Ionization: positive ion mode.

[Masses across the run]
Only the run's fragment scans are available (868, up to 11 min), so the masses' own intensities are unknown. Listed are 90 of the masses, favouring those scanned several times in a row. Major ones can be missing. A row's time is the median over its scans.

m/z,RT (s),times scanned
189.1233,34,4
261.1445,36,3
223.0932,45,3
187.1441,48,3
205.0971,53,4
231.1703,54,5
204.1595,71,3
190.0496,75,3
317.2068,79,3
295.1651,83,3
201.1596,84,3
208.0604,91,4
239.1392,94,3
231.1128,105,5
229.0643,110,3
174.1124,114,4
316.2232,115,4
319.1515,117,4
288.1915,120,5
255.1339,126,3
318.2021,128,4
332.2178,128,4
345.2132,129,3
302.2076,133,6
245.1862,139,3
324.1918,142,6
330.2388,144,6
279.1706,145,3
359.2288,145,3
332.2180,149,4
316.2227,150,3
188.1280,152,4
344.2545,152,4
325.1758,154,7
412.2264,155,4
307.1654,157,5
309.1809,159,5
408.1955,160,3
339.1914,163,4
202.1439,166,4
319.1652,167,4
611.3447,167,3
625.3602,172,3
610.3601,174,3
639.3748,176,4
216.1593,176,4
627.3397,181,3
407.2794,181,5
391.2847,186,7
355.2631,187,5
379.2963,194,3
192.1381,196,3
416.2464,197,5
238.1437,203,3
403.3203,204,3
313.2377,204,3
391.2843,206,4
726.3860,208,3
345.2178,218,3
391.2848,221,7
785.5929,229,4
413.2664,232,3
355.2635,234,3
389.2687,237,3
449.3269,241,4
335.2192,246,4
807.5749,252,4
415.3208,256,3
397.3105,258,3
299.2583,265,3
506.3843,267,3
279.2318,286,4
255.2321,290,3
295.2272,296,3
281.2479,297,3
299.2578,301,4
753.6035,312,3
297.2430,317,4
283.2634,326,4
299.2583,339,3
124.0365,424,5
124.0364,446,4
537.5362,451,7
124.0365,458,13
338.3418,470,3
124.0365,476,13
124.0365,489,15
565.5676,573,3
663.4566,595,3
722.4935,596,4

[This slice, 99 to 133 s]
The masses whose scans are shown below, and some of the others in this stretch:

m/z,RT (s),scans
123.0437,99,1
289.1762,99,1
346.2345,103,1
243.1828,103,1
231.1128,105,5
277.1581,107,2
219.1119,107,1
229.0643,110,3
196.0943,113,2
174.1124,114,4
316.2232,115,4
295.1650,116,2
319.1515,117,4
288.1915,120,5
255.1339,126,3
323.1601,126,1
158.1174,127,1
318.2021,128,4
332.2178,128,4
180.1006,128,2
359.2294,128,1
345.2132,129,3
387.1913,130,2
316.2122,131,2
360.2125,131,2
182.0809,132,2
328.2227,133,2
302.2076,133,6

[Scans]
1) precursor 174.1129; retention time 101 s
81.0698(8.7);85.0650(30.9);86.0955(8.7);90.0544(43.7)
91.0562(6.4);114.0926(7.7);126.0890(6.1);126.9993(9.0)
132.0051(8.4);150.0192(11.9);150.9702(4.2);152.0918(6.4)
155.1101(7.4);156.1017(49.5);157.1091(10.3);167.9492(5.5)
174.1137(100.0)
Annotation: Ion C8H16NO3+, likely [M+H]+ of C8H15NO3; structure open. A better scan would help confirm this.
Peak assignments: 174.1137: precursor; 156.1017: C8H14NO2+; 90.0544: C3H8NO2+; 86.0955: C5H12N+; 85.0650: C5H9O+; 81.0698: C6H9+

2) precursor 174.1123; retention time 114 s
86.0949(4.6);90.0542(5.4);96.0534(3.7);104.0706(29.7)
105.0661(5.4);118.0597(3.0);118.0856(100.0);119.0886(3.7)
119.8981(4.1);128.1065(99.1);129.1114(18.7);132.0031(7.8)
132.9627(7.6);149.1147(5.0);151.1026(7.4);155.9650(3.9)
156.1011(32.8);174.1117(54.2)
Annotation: Ion C8H16NO3+, likely [M+H]+ of C8H15NO3; structure open. Likely class: Carboxylic acids and derivatives.
Ranked candidates for C8H15NO3 [M+H]+: 3-methyl-2-(propanoylamino)butanoic acid, CCC(=O)NC(C(=O)O)C(C)C, p=0.09; 2-(propanoylamino)pentanoic acid, CCCC(NC(=O)CC)C(=O)O, p=0.04; not listed, p=0.87
Peak assignments: 174.1117: precursor; 156.1011: C8H14NO2+; 128.1065: C7H14NO+; 118.0856: C5H12NO2+; 104.0706: C4H10NO2+; 90.0542: C3H8NO2+

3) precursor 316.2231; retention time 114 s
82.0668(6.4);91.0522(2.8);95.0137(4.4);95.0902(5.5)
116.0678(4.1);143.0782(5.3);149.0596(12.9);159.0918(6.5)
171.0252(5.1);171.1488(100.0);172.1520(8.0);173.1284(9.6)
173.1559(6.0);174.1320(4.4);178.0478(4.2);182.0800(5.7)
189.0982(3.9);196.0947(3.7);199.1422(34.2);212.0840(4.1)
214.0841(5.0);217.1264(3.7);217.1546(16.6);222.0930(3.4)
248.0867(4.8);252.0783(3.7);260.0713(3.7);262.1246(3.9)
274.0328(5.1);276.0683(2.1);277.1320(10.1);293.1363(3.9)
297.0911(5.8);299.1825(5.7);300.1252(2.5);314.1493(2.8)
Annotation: [M+H]+ of C15H29N3O4; a weak lead is CC(C)C(N)C(=O)NC(C(=O)NC(C(=O)O)C(C)C)C(C)C or something close to it.
Peak assignments: 217.1546: C10H21N2O3+; 173.1284: C8H17N2O2+; 171.1488: C9H19N2O+; 159.0918: C10H11N2+; 149.0596: C9H9O2+

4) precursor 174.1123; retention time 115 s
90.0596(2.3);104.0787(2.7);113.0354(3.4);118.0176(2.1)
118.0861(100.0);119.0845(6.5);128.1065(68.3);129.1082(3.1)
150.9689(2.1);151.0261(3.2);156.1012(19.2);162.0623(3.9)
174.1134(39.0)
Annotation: Ion C8H16NO3+, likely [M+H]+ of C8H15NO3; structure open.
Ranked candidates for C8H15NO3 [M+H]+: 3-methyl-2-(propanoylamino)butanoic acid, CCC(=O)NC(C(=O)O)C(C)C, p=0.09; 2-(propanoylamino)pentanoic acid, CCCC(NC(=O)CC)C(=O)O, p=0.04; not listed, p=0.87
Peak assignments: 174.1134: precursor; 156.1012: C8H14NO2+; 128.1065: C7H14NO+; 118.0861: C5H12NO2+

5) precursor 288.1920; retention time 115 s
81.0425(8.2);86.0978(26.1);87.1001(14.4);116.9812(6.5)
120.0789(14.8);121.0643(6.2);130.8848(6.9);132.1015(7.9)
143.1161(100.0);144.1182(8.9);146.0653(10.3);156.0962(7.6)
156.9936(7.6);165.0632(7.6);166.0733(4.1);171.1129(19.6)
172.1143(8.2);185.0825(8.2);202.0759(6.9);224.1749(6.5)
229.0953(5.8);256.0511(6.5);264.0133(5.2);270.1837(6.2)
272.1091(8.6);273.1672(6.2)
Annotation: Ion C13H26N3O4+, likely [M+H]+ of C13H25N3O4; structure open. Some main peaks are unassigned, so the spectrum may be mixed.

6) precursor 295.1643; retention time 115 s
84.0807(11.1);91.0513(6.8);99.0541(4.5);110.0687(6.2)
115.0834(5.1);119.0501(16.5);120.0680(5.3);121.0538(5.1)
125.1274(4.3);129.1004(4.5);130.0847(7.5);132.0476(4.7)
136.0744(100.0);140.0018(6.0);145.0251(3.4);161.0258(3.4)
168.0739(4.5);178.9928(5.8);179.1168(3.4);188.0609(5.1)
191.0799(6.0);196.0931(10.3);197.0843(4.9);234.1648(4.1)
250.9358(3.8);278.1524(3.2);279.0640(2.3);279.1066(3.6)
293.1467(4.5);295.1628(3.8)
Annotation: Ion formula probably C15H23N2O4+. A better scan would help confirm this.

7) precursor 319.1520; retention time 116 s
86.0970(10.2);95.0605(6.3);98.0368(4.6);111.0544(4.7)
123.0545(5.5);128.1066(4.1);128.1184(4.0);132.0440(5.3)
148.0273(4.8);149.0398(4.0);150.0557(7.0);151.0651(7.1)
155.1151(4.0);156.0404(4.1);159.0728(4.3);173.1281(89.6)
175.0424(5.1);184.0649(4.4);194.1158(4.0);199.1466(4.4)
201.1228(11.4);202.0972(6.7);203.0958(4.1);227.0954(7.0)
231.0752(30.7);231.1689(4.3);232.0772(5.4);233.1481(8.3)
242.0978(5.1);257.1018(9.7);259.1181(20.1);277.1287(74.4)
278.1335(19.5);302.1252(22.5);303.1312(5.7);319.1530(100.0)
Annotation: Mass differences fit NH3 to 302.1252. Small ions: 173.1281 C8H17N2O2+, 95.0605 C5H7N2+. Tentative formulas, best first: C14H19N6O3+ 0.38. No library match.

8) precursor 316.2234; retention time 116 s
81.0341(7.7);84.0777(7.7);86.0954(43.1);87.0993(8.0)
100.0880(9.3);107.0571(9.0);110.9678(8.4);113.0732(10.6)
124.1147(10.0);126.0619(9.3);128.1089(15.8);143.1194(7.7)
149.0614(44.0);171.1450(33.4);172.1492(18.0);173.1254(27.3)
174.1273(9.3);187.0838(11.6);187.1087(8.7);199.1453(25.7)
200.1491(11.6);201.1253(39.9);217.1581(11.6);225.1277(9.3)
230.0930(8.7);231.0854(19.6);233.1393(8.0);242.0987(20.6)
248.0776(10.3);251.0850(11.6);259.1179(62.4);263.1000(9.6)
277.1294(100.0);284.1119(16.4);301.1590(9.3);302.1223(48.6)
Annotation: Ion formula probably C15H30N3O4+. A better scan would help confirm this. Some main peaks are unassigned, so the spectrum may be mixed.

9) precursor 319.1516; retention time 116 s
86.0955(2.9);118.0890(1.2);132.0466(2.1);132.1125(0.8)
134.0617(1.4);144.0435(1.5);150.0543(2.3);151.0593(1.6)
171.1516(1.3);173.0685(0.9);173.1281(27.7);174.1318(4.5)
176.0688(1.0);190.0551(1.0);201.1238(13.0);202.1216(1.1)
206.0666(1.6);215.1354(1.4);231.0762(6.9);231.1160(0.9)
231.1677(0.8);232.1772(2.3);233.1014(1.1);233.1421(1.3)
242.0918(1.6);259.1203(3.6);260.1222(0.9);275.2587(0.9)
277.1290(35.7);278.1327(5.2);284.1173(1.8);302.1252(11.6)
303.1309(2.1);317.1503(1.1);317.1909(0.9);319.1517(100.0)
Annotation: Mass differences fit NH3 to 302.1252. No formula scored well. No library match.

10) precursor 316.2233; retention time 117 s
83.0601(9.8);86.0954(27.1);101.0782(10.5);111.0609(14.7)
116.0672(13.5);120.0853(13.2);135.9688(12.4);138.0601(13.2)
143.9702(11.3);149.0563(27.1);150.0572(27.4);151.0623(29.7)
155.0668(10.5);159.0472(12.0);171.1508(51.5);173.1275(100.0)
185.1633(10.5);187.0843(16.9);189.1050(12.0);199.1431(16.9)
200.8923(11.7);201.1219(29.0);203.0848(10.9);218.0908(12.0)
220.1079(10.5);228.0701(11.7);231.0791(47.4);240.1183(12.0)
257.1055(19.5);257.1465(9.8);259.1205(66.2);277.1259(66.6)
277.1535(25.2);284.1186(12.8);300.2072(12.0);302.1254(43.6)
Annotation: Ion formula probably C15H30N3O4+. A better scan would help confirm this. Some main peaks are unassigned, so the spectrum may be mixed.

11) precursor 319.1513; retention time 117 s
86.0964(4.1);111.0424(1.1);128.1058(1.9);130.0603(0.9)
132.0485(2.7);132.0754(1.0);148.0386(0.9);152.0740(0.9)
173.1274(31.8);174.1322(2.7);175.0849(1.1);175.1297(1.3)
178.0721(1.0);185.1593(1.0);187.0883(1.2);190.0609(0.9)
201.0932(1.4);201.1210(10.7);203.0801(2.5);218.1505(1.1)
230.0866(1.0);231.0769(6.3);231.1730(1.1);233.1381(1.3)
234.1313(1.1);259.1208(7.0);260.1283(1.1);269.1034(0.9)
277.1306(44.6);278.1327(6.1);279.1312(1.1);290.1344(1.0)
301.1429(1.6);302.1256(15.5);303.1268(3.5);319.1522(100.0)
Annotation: Mass differences fit NH3 to 302.1256. Small ions: 86.0964 C5H12N+. No formula scored well. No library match.

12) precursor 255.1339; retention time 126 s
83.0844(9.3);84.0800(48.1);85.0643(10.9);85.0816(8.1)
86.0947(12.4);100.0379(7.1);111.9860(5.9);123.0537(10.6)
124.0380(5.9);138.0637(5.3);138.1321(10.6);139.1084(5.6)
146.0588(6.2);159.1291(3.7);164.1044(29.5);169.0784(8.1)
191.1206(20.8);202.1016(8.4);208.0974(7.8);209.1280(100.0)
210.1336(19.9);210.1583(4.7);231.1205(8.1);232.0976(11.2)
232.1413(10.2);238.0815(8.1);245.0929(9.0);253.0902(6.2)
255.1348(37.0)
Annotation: Ion C12H19N2O4+, likely [M+H]+ of C12H18N2O4; structure open.
Peak assignments: 255.1348: precursor; 209.1280: C11H17N2O2+; 208.0974: C11H14NO3+; 85.0643: C5H9O+; 84.0800: C5H10N+

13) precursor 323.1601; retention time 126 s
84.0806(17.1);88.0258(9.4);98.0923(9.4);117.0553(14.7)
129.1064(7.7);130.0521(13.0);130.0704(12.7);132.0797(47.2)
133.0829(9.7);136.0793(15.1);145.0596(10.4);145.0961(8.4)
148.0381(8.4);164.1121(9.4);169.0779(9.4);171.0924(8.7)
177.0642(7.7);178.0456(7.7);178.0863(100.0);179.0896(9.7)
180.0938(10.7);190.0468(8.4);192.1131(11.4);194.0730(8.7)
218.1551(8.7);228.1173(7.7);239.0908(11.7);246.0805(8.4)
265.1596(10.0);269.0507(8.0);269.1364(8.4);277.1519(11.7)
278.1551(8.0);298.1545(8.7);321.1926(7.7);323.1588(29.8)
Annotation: Ion C16H23N2O5+, likely [M+H]+ of C16H22N2O5; structure open.
Peak assignments: 323.1588: precursor; 239.0908: C12H15O5+; 180.0938: C14H12+•; 178.0863: C10H12NO2+; 171.0924: C11H11N2+; 145.0961: C6H13N2O2+; 130.0521: C8H6N2+•; 117.0553: C5H9O3+; 84.0806: C5H10N+

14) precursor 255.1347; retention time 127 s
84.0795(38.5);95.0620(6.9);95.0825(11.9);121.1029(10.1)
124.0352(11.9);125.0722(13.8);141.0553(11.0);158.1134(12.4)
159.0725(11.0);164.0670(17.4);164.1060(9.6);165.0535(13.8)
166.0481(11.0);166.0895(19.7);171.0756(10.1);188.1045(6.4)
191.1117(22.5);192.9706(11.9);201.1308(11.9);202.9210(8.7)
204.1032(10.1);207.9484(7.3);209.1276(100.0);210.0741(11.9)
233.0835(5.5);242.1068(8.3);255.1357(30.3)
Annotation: Ion formula C12H19N2O4+; adduct and structure open. A better scan would help confirm this.

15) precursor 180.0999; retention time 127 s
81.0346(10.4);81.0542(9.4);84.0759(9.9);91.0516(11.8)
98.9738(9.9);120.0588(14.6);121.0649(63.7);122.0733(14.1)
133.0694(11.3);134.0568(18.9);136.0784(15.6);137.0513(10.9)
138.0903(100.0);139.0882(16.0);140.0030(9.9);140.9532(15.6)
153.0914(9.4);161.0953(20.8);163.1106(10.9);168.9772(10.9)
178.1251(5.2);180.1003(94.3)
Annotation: Ion formula probably C8H15NNaO2+. This ion alone may not settle the call.

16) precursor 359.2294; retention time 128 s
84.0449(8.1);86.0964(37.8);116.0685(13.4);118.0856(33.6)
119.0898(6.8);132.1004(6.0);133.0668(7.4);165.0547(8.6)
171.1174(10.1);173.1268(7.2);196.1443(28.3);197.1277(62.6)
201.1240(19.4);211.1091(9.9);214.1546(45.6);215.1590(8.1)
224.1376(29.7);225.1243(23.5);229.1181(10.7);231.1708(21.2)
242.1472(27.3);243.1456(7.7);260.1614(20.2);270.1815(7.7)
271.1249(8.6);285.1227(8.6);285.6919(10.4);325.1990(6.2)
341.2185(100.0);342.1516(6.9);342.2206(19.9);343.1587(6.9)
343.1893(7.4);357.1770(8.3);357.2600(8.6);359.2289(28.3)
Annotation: Ion formula probably C16H31N4O5+. A better scan would help confirm this.
Peak assignments: 359.2289: precursor; 341.2185: C16H29N4O4+; 270.1815: C13H24N3O3+; 243.1456: C10H19N4O3+; 231.1708: C11H23N2O3+; 229.1181: C10H17N2O4+; 214.1546: C10H20N3O2+; 201.1240: C9H17N2O3+; 197.1277: C10H17N2O2+; 196.1443: C10H18N3O+; 171.1174: C13H15+; 165.0547: C9H9O3+; 118.0856: C5H12NO2+; 86.0964: C5H12N+; 84.0449: C4H6NO+

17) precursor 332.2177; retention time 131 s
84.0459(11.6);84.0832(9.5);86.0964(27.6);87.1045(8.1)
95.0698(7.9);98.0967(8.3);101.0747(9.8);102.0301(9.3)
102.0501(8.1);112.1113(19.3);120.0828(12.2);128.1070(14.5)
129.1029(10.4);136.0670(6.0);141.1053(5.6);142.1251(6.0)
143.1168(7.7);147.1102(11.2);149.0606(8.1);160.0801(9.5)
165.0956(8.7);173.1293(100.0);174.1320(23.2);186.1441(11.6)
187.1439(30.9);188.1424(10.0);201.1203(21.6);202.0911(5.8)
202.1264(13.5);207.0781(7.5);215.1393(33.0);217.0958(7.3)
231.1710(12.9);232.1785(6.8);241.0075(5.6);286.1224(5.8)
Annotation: Ion formula C15H30N3O5+; adduct and structure open.
Ranked candidates for C15H29N3O5 [M+H]+: Thr-Val-Ile, CCC(C)C(NC(=O)C(NC(=O)C(N)C(C)O)C(C)C)C(=O)O, p=0.14; Ser-Ile-Ile, CCC(C)C(NC(=O)C(NC(=O)C(N)CO)C(C)CC)C(=O)O, p=0.10; Thr-Val-Leu, CC(C)CC(NC(=O)C(NC(=O)C(N)C(C)O)C(C)C)C(=O)O, p=0.10; Ser-Ile-Leu, CCC(C)C(NC(=O)C(N)CO)C(=O)NC(CC(C)C)C(=O)O, p=0.09; Ser-Leu-Leu, CC(C)CC(NC(=O)C(CC(C)C)NC(=O)C(N)CO)C(=O)O, p=0.08; not listed, p=0.49
Peak assignments: 231.1710: C11H23N2O3+; 215.1393: C10H19N2O3+; 188.1424: C13H18N+; 187.1439: C9H19N2O2+; 173.1293: C8H17N2O2+; 149.0606: C9H9O2+; 129.1029: C6H13N2O+; 128.1070: C7H14NO+; 112.1113: C7H14N+; 98.0967: C6H12N+; 86.0964: C5H12N+

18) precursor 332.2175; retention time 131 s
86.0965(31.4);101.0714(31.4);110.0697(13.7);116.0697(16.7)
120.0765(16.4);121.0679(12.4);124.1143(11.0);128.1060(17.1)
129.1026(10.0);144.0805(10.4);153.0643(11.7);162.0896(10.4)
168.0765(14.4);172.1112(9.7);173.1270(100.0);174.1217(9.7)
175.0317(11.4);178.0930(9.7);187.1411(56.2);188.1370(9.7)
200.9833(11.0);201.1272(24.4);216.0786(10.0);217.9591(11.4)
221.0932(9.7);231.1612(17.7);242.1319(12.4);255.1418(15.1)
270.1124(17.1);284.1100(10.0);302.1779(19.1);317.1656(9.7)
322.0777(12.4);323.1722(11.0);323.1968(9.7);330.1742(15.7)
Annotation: Ion formula C15H30N3O5+; adduct and structure open. A better scan would help confirm this.

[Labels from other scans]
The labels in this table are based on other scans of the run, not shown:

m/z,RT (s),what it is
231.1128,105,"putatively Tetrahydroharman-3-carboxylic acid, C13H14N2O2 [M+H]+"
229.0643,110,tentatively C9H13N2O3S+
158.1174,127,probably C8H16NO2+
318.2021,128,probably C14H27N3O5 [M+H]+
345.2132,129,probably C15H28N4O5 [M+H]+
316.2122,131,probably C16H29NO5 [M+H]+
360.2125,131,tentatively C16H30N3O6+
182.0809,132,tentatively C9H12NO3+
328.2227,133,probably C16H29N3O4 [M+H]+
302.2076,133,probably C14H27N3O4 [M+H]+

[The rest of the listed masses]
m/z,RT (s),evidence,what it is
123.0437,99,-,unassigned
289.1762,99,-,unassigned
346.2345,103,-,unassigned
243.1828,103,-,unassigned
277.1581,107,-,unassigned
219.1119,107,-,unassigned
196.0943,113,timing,probably [M+Na]+ of the molecule that gives 174.1124 (C8H15NO3)
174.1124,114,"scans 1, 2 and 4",probably C8H15NO3 [M+H]+
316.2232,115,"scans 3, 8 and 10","tentatively CC(C)C(N)C(=O)NC(C(=O)NC(C(=O)O)C(C)C)C(C)C or an isomer, C15H29N3O4 [M+H]+"
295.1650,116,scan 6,tentatively C15H23N2O4+
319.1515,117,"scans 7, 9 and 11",unassigned
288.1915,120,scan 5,probably C13H25N3O4 [M+H]+ (the spectrum may be mixed)
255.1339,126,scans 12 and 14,probably C12H18N2O4 [M+H]+
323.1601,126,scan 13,probably C16H22N2O5 [M+H]+
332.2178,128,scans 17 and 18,C15H30N3O5+
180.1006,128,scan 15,tentatively C8H15NNaO2+
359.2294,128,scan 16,tentatively C16H31N4O5+
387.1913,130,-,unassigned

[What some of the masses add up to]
- At 114 s, 2 masses probably come from one molecule, C8H15NO3: 174.1124 [M+H]+ and 196.0943 [M+Na]+.